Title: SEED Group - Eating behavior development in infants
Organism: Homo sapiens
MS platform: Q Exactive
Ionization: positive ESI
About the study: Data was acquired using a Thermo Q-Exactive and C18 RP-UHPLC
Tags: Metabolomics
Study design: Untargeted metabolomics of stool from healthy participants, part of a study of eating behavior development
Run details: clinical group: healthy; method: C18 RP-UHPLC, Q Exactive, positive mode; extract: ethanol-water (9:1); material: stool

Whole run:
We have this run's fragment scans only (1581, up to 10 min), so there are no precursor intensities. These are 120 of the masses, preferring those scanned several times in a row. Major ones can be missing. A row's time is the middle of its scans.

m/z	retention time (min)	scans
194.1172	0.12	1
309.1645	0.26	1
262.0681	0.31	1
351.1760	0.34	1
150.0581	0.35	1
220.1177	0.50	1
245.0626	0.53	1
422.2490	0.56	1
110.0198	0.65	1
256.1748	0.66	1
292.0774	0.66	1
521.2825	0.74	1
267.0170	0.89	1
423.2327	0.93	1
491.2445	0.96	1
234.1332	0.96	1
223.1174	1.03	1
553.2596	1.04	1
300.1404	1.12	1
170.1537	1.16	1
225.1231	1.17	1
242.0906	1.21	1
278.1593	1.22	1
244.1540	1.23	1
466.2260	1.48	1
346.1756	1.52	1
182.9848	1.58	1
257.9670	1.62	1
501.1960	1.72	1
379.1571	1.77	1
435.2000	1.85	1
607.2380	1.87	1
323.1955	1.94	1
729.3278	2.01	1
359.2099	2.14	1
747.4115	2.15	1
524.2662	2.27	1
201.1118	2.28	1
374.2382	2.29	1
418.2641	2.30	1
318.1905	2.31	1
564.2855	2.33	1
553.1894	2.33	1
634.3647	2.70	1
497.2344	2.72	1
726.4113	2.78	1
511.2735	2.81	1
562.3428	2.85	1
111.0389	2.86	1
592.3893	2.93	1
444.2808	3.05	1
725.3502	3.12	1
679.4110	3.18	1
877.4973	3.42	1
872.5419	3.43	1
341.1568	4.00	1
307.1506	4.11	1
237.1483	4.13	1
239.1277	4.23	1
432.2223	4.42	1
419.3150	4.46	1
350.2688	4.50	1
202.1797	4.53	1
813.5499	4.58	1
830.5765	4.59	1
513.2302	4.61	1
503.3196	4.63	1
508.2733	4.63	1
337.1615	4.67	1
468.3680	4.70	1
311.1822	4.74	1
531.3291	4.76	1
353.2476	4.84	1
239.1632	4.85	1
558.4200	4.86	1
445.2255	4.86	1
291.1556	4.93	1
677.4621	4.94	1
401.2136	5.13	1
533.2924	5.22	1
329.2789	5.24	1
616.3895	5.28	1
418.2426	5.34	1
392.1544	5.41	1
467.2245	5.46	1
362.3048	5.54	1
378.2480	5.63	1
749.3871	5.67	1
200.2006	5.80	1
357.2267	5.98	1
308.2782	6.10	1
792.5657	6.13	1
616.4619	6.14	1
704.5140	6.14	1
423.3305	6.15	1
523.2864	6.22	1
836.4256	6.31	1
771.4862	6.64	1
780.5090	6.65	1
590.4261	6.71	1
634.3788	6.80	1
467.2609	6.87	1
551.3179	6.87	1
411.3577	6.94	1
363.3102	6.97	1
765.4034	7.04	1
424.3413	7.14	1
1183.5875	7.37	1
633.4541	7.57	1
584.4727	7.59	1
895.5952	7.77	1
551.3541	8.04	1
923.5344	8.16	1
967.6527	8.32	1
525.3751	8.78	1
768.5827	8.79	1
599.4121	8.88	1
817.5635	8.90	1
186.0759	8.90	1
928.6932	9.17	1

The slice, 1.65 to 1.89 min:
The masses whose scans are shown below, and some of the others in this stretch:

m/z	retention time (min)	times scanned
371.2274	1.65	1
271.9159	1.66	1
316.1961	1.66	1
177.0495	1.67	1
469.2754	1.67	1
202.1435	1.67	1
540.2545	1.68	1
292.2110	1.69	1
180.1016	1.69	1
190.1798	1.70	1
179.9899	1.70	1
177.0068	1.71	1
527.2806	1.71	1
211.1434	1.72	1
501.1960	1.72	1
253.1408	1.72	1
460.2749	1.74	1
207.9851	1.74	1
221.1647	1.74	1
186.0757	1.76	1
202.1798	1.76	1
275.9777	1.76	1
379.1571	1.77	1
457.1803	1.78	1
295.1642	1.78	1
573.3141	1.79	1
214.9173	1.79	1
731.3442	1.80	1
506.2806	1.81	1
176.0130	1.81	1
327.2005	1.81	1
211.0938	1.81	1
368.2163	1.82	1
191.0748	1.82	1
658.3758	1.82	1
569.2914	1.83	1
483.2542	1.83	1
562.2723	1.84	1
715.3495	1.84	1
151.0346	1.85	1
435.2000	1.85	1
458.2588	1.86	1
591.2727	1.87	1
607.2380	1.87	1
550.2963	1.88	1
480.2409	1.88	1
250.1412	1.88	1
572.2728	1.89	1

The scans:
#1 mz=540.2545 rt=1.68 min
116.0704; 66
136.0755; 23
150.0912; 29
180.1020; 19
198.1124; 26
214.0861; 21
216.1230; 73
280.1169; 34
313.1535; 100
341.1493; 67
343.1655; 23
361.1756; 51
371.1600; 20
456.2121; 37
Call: C25H38N3O10+; most likely C25H37N3O10 as [M+H]+. No structure assigned.
Peaks:
- 116.0704 C5H10NO2+
- 136.0755 C8H10NO+
- 150.0912 C9H12NO+
- 180.1020 C10H14NO2+
- 198.1124 C10H16NO3+
- 214.0861 C13H12NO2+
- 216.1230 C10H18NO4+
- 280.1169 C14H18NO5+
- 313.1535 C18H21N2O3+
- 343.1655 C19H23N2O4+
- 361.1756 C19H25N2O5+
- 456.2121 C24H30N3O6+
Ranked candidates for C25H37N3O10 [M+H]+:
- CC(C)C(NCC(=O)C(O)C(O)C(O)CO)C(=O)NC(Cc1ccc(O)cc1)C(=O)N1CCCC1C(=O)O (in silico), p=11%
- CC(C)C(NC(=O)C(Cc1ccc(O)cc1)NCC(=O)C(O)C(O)C(O)CO)C(=O)N1CCCC1C(=O)O (in silico), p=6%
- other, p=83%

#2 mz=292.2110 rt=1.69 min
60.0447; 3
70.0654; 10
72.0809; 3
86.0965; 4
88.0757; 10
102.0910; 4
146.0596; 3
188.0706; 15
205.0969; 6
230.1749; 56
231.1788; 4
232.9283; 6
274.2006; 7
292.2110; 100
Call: C14H30NO5+; most likely C14H29NO5 as [M+H]+. No structure assigned.
Peaks:
- 60.0447 C2H6NO+
- 70.0654 C4H8N+
- 72.0809 C4H10N+
- 86.0965 C5H12N+
- 88.0757 C4H10NO+
- 102.0910 C5H12NO+
- 230.1749 C12H24NO3+
- 274.2006 C14H28NO4+
- 292.2110 precursor
Ranked candidates for C14H29NO5 [M+H]+:
- O=C(O)CCCCCCCN(CCO)CCOCCO (in silico), p=15%
- other, p=85%

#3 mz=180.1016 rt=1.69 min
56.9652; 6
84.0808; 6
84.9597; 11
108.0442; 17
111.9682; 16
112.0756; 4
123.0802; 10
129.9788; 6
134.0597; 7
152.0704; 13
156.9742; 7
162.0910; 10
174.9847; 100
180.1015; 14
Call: C10H14NO2+; most likely C10H13NO2 as [M+H]+. No structure assigned. Some main peaks are unassigned, so the spectrum may be mixed.

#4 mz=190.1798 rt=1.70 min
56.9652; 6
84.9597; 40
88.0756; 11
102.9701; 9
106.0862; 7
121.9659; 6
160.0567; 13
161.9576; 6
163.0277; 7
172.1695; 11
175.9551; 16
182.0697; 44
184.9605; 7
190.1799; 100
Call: Best ion formula, uncertain: C10H24NO2+.

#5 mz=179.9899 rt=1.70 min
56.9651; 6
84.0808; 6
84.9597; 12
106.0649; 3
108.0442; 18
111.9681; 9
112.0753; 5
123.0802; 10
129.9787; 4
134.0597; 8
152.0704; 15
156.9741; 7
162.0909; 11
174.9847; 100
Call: No annotation.

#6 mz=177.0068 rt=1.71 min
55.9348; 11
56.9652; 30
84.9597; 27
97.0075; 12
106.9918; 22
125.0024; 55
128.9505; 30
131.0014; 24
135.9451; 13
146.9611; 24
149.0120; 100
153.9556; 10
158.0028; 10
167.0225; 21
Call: Probably not a sample metabolite as such: calcium adduct ion, CaC4H9O5+.

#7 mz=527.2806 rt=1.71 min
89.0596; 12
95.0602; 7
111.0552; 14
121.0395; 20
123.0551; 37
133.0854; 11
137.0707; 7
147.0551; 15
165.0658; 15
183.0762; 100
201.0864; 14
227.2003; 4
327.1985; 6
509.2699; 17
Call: Losses from the precursor: H2O to 509.2699. Candidate ion formulas, none certain: C22H43N2O12+, score 0.73. The first would be C22H42N2O12 as [M+H]+. Under C22H43N2O12+: assigned product ions: 509.2699 C22H41N2O11+, 227.2003 C14H27O2+, 201.0864 C8H13N2O4+, 183.0762 C8H11N2O3+, 165.0658 C8H9N2O2+, 147.0551 C8H7N2O+, 137.0707 C7H9N2O+, 123.0551 C6H7N2O+, 121.0395 C6H5N2O+, 111.0552 C5H7N2O+, 95.0602 C5H7N2+, 89.0596 C4H9O2+.

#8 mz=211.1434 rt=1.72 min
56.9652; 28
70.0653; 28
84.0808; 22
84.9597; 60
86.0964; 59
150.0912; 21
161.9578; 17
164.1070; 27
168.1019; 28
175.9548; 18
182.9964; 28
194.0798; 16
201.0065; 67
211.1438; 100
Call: C11H19N2O2+; most likely C11H15NO2 as [M+NH4]+. No structure assigned.
Peaks:
- 70.0653 C4H8N+
- 84.0808 C5H10N+
- 86.0964 C5H12N+
- 150.0912 C9H12NO+
- 164.1070 C10H14NO+
- 168.1019 C9H14NO2+
- 211.1438 precursor

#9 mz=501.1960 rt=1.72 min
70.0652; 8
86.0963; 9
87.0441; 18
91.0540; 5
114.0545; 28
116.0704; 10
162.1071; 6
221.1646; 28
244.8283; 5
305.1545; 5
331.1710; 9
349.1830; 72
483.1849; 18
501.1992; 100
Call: Losses from the precursor: H2O to 483.1849. Small ions: 116.0704 C5H10NO2+, 114.0545 C5H8NO2+, 91.0540 C7H7+, 87.0441 C4H7O2+, 86.0963 C5H12N+, 70.0652 C4H8N+.

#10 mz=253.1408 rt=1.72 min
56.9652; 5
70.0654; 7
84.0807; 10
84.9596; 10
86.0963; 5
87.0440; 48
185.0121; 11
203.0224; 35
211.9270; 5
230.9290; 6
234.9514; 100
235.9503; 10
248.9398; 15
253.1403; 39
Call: Best ion formula, uncertain: C12H22NaO4+. This spectrum alone may not be enough to confirm it.

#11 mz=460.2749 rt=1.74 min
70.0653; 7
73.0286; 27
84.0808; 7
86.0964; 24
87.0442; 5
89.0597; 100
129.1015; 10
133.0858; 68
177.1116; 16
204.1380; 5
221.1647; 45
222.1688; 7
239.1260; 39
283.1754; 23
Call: Composition C19H42NO11+; not identified further. This scan alone may not settle the call.
Peaks:
- 73.0286 C3H5O2+
- 87.0442 C4H7O2+
- 89.0597 C4H9O2+
- 177.1116 C8H17O4+
- 204.1380 C13H18NO+
- 283.1754 C12H27O7+

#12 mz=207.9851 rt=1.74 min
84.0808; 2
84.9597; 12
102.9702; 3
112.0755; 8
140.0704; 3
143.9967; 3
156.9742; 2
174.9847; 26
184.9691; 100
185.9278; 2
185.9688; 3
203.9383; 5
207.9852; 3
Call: Likely inorganic or metal-containing ion.

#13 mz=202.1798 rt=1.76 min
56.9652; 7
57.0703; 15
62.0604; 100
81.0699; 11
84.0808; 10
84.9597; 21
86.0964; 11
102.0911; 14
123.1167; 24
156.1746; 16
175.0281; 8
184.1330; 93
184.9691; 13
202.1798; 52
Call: C11H24NO2+; most likely C11H23NO2 as [M+H]+. No structure assigned.
Peaks:
- 57.0703 C4H9+
- 62.0604 C2H8NO+
- 81.0699 C6H9+
- 84.0808 C5H10N+
- 86.0964 C5H12N+
- 102.0911 C5H12NO+
- 123.1167 C9H15+
- 156.1746 C10H22N+
- 202.1798 precursor
Ranked candidates for C11H23NO2 [M+H]+:
- 4-Hydroxy-1-(2-hydroxyethyl)-2,2,6,6-tetramethylpiperidine, CC1(C)CC(O)CC(C)(C)N1CCO, p=16%
- N-(2-hydroxyethyl)nonanamide, CCCCCCCCC(=O)NCCO, p=7%
- other, p=77%

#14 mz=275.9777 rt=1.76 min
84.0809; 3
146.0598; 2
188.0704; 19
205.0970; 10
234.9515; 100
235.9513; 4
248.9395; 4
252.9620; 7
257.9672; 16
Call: Likely inorganic or metal-containing ion.

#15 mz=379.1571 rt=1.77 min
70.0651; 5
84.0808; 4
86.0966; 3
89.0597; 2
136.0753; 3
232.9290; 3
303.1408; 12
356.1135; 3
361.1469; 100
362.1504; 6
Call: Losses from the precursor: H2O to 361.1469.

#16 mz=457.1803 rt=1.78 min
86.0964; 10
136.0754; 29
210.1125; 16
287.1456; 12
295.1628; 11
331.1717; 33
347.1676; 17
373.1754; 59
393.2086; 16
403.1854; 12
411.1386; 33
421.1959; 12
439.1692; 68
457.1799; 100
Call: Losses from the precursor: H2O to 439.1692, C2H6O to 411.1386. Small ions: 136.0754 C8H10NO+, 86.0964 C5H12N+. Often a marker: 136.0754 (tyrosine immonium), 86.0964 (leucine or isoleucine immonium); isomers are possible.

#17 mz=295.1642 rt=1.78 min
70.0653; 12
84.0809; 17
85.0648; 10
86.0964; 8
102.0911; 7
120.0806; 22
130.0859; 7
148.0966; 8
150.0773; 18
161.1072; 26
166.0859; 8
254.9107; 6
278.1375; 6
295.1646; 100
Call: Best ion formula, uncertain: C15H23N2O4+.
Peaks:
- 70.0653 C4H8N+
- 84.0809 C5H10N+
- 85.0648 C5H9O+
- 86.0964 C5H12N+
- 102.0911 C5H12NO+
- 120.0806 C8H10N+
- 130.0859 C6H12NO2+
- 148.0966 C6H14NO3+
- 161.1072 C10H13N2+
- 166.0859 C9H12NO2+
- 278.1375 C15H20NO4+
- 295.1646 precursor
Ranked candidates for C15H22N2O4 [M+H]+:
- CC(O)C(C)C(N)C(=O)NC(Cc1ccccc1)C(=O)O, p=14%
- COCCCC(N)C(=O)NC(Cc1ccccc1)C(=O)O, p=4%
- other, p=82%

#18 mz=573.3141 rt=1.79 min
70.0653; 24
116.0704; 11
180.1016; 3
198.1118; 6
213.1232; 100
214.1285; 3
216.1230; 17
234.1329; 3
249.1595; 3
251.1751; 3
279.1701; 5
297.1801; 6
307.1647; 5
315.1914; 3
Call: C26H45N4O10+; most likely C26H44N4O10 as [M+H]+. No structure assigned.
Peaks:
- 70.0653 C4H8N+
- 116.0704 C5H10NO2+
- 198.1118 C10H16NO3+
- 213.1232 C10H17N2O3+
- 216.1230 C10H18NO4+
- 279.1701 C15H23N2O3+
- 297.1801 C15H25N2O4+
- 307.1647 C16H23N2O4+

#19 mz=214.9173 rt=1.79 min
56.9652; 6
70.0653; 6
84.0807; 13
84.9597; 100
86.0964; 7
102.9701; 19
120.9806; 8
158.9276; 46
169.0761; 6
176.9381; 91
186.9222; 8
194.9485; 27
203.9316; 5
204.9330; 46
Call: Likely inorganic or metal-containing ion.

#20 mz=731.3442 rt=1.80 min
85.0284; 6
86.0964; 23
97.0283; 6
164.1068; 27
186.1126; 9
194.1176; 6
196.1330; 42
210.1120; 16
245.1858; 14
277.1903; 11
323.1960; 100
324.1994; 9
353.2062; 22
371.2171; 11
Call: Small ions: 164.1068 C10H14NO+, 97.0283 C5H5O2+, 86.0964 C5H12N+, 85.0284 C4H5O2+. Often a marker: 86.0964 (leucine or isoleucine immonium); isomers are possible.

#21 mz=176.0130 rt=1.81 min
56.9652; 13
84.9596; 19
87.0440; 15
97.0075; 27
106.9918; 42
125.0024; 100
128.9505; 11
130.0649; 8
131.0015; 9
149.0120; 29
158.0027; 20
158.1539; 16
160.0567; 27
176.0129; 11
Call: Probably not a sample metabolite as such: calcium adduct ion, CaC6H6N3O+.

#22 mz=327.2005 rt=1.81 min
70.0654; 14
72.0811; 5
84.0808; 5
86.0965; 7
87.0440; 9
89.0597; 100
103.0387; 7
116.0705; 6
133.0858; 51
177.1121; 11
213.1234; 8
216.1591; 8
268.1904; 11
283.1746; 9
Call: Small ions: 116.0705 C5H10NO2+, 103.0387 C4H7O3+, 89.0597 C4H9O2+, 87.0440 C4H7O2+, 86.0965 C5H12N+, 84.0808 C5H10N+, 72.0811 C4H10N+, 70.0654 C4H8N+. Often a marker: 89.0597 (polyethylene glycol unit); isomers are possible.

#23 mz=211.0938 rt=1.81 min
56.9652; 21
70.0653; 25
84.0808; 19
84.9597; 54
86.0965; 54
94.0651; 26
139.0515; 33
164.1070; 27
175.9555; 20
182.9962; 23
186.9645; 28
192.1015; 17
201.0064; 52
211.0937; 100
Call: Small ions: 94.0651 C6H8N+, 70.0653 C4H8N+. Often a marker: 70.0653 (proline immonium); isomers are possible.

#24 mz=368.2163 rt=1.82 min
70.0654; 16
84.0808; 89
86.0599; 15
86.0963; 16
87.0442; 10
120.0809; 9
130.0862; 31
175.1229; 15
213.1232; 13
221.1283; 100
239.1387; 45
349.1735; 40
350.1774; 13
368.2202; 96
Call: Small ions: 130.0862 C6H12NO2+, 120.0809 C8H10N+, 87.0442 C4H7O2+, 86.0963 C5H12N+, 86.0599 C4H8NO+, 84.0808 C5H10N+, 70.0654 C4H8N+. Often a marker: 86.0963 (leucine or isoleucine immonium), 84.0808 (lysine or pipecolate immonium), 70.0654 (proline immonium); isomers are possible.

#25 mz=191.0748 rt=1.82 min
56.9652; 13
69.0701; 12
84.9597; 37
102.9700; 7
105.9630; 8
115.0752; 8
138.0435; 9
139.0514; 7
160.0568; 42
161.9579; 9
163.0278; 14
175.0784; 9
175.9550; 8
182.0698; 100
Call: Small ions: 115.0752 C6H11O2+, 69.0701 C5H9+.

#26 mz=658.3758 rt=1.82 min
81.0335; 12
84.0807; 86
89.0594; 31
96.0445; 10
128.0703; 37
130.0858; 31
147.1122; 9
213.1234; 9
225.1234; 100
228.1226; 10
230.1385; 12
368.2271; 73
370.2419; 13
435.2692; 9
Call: Small ions: 147.1122 C6H15N2O2+, 128.0703 C6H10NO2+, 96.0445 C5H6NO+, 89.0594 C4H9O2+, 84.0807 C5H10N+, 81.0335 C5H5O+. Often a marker: 89.0594 (polyethylene glycol unit), 84.0807 (lysine or pipecolate immonium); isomers are possible.

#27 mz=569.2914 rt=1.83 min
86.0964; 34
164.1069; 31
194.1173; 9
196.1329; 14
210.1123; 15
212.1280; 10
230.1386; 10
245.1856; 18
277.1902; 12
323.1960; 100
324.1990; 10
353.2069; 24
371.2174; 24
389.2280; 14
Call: Losses from the precursor: C6H12O6 to 389.2280, C12H20O10 to 245.1856. Small ions: 164.1069 C10H14NO+, 86.0964 C5H12N+. Often a marker: 86.0964 (leucine or isoleucine immonium); isomers are possible.

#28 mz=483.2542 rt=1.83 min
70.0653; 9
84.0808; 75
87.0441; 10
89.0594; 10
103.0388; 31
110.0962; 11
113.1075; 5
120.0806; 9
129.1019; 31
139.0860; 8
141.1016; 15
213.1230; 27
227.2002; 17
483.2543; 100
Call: Candidate ion formulas, none certain: C20H39N2O11+, score 0.67. Under C20H39N2O11+: peaks explained: 227.2002 C14H27O2+, 213.1230 C10H17N2O3+, 141.1016 C7H13N2O+, 139.0860 C7H11N2O+, 129.1019 C6H13N2O+, 120.0806 C8H10N+, 113.1075 C6H13N2+, 110.0962 C7H12N+, 103.0388 C4H7O3+, 89.0594 C4H9O2+, 87.0441 C4H7O2+, 84.0808 C5H10N+, 70.0653 C4H8N+.

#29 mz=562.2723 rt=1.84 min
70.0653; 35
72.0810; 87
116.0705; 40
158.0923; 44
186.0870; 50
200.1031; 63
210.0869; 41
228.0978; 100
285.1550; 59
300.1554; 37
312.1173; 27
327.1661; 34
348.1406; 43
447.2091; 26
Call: Small ions: 158.0923 C6H12N3O2+, 116.0705 C5H10NO2+, 72.0810 C4H10N+, 70.0653 C4H8N+. Often a marker: 70.0653 (proline immonium); isomers are possible. Candidate ion formulas, none certain: C23H40N5O11+, score 0.11.

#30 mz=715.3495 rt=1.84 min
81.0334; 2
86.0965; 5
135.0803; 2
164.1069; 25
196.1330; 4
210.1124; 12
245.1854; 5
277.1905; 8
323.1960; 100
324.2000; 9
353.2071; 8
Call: Small ions: 164.1069 C10H14NO+. Candidate ion formulas, none certain: C30H55N2O17+, score 0.22.

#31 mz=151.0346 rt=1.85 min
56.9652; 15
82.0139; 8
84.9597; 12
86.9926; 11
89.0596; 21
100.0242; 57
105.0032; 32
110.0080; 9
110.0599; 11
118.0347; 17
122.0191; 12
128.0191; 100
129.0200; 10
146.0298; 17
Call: Probably not a sample metabolite as such: magnesium adduct ion, MgC5H7N2O2+. This scan alone may not settle the call.

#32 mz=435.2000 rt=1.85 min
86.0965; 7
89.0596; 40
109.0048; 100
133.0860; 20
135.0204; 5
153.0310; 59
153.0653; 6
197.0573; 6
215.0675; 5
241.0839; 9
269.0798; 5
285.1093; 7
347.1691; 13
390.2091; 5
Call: Best ion formula, uncertain: C23H31O8+. This spectrum alone may not be enough to confirm it. Some main peaks are unassigned, so the spectrum may be mixed.

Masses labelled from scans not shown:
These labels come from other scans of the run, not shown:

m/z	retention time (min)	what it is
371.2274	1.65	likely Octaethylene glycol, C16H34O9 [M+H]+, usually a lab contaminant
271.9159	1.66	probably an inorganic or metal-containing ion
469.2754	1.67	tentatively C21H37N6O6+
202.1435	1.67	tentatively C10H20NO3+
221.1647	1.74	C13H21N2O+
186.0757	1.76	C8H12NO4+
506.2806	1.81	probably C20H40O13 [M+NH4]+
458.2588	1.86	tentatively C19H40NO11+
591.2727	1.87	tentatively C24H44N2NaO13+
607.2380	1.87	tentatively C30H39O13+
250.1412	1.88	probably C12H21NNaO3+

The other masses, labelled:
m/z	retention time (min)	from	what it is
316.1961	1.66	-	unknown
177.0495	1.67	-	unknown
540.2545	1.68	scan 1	probably C25H37N3O10 [M+H]+
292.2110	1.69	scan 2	probably C14H29NO5 [M+H]+
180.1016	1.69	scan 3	probably C10H13NO2 [M+H]+ (the spectrum may be mixed)
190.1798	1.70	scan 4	tentatively C10H24NO2+
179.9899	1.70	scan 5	unknown
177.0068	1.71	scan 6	probably a calcium adduct ion
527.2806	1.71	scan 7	unknown
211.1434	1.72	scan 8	probably C11H15NO2 [M+NH4]+
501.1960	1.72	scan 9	unknown
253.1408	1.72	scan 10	tentatively C12H22NaO4+
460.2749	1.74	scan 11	probably C19H42NO11+
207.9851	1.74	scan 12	probably an inorganic or metal-containing ion
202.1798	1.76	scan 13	probably C11H23NO2 [M+H]+
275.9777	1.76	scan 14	probably an inorganic or metal-containing ion
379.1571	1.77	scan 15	unknown
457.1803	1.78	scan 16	unknown
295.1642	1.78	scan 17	tentatively C15H23N2O4+
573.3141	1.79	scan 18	probably C26H44N4O10 [M+H]+
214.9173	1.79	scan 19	probably an inorganic or metal-containing ion
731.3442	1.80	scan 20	unknown
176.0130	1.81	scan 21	probably a calcium adduct ion
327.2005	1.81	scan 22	unknown
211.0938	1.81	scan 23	unknown
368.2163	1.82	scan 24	unknown
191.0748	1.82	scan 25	unknown
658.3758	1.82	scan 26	unknown
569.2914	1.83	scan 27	unknown
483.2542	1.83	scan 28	unknown
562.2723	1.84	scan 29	unknown
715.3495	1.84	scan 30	unknown
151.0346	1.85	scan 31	probably a magnesium adduct ion
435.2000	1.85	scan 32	tentatively C23H31O8+ (the spectrum may be mixed)
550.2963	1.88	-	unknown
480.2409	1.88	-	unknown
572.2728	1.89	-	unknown